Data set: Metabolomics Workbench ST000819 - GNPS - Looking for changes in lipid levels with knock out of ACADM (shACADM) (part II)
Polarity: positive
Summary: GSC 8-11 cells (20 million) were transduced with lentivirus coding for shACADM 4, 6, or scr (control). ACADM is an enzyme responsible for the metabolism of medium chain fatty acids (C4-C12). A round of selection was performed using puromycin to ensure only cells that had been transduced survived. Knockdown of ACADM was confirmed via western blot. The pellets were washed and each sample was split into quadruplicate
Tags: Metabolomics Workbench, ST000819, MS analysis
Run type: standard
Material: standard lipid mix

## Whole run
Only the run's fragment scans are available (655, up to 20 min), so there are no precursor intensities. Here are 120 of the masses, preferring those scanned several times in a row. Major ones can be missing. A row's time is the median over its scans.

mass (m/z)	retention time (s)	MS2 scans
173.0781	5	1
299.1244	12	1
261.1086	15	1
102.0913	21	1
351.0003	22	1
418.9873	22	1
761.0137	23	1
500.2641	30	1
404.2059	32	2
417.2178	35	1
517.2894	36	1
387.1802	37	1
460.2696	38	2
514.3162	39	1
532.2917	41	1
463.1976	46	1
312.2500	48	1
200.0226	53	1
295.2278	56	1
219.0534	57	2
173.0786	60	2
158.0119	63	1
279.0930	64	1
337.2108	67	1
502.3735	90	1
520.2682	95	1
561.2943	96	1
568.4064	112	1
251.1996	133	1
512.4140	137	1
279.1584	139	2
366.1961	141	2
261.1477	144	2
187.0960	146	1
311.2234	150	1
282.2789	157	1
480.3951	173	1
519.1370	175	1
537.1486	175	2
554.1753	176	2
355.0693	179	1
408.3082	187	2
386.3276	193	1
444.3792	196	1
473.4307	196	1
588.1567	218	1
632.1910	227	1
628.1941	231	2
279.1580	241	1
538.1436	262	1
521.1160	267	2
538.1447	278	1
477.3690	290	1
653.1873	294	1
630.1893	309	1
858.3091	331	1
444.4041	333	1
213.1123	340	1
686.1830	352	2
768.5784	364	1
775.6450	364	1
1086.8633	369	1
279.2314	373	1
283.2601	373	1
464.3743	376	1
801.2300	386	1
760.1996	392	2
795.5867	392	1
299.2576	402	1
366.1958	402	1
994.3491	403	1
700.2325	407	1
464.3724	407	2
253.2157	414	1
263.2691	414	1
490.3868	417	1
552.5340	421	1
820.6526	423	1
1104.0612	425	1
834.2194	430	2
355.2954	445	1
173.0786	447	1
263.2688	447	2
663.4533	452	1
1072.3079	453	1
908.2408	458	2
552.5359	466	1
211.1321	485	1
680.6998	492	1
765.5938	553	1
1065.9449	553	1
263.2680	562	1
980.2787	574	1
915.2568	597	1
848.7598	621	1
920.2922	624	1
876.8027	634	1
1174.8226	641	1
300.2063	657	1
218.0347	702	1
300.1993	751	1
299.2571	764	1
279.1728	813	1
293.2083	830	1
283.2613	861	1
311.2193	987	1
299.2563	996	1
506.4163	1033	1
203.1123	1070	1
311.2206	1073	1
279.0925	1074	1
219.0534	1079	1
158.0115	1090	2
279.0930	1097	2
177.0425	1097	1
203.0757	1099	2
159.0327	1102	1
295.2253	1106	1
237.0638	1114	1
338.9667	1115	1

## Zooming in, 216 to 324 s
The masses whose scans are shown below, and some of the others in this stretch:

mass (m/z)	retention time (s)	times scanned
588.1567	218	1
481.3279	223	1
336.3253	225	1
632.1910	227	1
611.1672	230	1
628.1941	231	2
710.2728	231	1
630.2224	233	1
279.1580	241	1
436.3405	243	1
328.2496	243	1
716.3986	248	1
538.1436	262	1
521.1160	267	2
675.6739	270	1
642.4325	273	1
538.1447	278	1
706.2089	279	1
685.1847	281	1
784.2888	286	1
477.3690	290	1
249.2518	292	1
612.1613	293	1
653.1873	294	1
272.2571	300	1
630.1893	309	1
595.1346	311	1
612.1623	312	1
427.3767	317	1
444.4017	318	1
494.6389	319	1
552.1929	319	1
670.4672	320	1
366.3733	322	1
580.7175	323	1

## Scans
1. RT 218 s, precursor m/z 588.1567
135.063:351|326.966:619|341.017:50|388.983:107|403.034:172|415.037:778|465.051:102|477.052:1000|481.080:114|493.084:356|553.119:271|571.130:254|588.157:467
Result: Precursor loses NH3 to 571.130, H2O + NH3 to 553.119. No formula scored well. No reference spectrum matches.

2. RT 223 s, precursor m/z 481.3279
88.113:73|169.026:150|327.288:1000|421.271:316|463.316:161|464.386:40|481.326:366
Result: Precursor loses H2O to 463.316. Fragments with one fitting formula: 88.113 C5H14N+. No formula scored well. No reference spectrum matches.

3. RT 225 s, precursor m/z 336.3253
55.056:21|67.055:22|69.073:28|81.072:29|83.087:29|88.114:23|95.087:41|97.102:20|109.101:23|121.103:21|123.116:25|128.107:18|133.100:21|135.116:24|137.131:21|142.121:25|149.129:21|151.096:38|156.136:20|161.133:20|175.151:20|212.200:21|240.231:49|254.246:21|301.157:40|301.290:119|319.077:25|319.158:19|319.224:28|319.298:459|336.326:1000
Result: Precursor loses NH3 to 319.298, H2O + NH3 to 301.290. Tentatively the lipid FA 22:2 amide (C22H41NO, [M+H]+).

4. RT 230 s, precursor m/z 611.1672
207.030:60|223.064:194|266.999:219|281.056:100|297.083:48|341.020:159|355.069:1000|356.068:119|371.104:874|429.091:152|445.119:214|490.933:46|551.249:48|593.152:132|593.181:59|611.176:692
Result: Likely siloxane background ion.

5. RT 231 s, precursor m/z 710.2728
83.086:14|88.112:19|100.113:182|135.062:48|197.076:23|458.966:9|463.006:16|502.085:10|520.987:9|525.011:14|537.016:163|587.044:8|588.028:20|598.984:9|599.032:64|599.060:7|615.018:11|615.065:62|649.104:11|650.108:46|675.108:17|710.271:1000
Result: Fragments with one fitting formula: 100.113 C6H14N+, 88.112 C5H14N+, 83.086 C6H11+. No formula scored well. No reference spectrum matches.

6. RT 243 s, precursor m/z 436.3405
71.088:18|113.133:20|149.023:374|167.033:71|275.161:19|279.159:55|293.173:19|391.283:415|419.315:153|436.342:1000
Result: Likely formula C26H42O4 ([M+NH4]+, ion C26H46NO4+). Class: Benzene and substituted derivatives.

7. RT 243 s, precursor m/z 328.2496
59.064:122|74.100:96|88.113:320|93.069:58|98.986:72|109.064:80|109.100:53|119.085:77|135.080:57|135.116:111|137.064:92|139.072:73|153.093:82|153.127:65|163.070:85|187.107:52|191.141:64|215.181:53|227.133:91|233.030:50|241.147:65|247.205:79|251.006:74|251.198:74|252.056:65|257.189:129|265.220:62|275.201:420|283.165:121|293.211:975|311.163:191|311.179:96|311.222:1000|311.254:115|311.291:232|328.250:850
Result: Precursor loses NH3 to 311.222. Ion formula probably C18H34NO4+.

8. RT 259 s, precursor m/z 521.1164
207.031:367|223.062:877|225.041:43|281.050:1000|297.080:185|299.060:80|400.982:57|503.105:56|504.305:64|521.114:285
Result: Likely siloxane background ion.

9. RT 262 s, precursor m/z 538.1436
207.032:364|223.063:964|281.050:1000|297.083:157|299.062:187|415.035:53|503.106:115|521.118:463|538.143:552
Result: Precursor loses NH3 to 521.118, H2O + NH3 to 503.106. No formula scored well. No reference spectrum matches.

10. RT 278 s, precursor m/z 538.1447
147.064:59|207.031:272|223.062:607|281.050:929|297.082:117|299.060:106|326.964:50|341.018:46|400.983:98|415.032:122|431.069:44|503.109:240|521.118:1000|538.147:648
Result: Precursor loses NH3 to 521.118, H2O + NH3 to 503.109. No formula scored well. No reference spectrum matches.

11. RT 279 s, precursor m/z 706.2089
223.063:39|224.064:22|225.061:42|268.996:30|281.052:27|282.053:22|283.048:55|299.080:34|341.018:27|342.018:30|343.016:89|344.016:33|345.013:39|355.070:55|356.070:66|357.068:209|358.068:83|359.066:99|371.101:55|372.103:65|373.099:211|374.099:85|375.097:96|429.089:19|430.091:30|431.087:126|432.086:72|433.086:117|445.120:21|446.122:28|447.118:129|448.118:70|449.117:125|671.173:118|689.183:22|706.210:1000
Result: Precursor loses NH3 to 689.183, H2O + NH3 to 671.173. No formula scored well. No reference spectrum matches.

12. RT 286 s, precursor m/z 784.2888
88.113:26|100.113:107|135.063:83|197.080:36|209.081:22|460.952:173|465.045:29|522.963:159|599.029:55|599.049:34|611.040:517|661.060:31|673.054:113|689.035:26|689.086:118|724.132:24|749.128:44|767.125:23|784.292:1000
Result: Fragments with one fitting formula: 100.113 C6H14N+, 88.113 C5H14N+. No formula scored well. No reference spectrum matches.

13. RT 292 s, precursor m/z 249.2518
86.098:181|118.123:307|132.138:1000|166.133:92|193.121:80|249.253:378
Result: Fragments with one fitting formula: 132.138 C7H18NO+, 118.123 C6H16NO+. No formula scored well. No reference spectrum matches.

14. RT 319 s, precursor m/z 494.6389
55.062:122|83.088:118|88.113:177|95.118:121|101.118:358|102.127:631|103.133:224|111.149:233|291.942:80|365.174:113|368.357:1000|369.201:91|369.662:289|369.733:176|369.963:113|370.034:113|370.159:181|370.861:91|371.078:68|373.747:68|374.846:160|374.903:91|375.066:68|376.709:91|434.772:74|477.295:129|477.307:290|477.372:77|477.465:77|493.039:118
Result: Fragments with one fitting formula: 102.127 C6H16N+, 88.113 C5H14N+. No formula scored well. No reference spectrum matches.

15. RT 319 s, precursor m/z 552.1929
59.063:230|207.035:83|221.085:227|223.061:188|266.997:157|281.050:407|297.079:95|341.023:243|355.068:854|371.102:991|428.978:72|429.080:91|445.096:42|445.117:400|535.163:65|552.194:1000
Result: No formula scored well. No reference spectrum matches. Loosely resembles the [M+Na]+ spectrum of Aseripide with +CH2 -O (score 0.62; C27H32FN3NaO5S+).

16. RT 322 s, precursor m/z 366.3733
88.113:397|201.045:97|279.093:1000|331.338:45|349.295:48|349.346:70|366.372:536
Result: Assigned product ions: 349.346 C24H45O+, 331.338 C24H43+, 88.113 C5H14N+. Ion formula probably C24H48NO+.

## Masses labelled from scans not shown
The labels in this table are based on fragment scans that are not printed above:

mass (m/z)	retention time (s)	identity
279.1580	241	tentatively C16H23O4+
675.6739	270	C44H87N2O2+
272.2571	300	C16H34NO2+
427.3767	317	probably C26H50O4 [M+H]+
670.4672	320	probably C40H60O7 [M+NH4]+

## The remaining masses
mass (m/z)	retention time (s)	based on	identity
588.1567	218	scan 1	unassigned
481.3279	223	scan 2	unassigned
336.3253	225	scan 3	tentatively FA 22:2 amide, C22H41NO [M+H]+, usually a lab contaminant
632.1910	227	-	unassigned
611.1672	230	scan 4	probably a siloxane background ion
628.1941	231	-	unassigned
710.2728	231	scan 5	unassigned
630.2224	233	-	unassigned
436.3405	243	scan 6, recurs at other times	probably C26H42O4 [M+NH4]+ (perhaps background, or a peak's tail)
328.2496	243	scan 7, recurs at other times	tentatively C18H34NO4+ (perhaps background, or a peak's tail)
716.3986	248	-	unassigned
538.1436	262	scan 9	unassigned
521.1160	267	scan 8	probably a siloxane background ion
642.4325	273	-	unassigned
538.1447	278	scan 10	unassigned
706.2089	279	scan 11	unassigned
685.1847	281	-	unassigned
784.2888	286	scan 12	unassigned
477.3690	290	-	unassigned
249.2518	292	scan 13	unassigned
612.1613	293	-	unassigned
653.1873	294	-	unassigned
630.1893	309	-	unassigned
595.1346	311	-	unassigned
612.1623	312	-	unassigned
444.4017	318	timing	probably [M+NH4]+ of the molecule that gives 427.3767 (C26H50O4)
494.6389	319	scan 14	unassigned
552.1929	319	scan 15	unassigned
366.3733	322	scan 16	tentatively C24H48NO+
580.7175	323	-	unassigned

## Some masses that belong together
- At 317 s, 2 masses probably come from one molecule, C26H50O4: 427.3767 [M+H]+ and 444.4017 [M+NH4]+.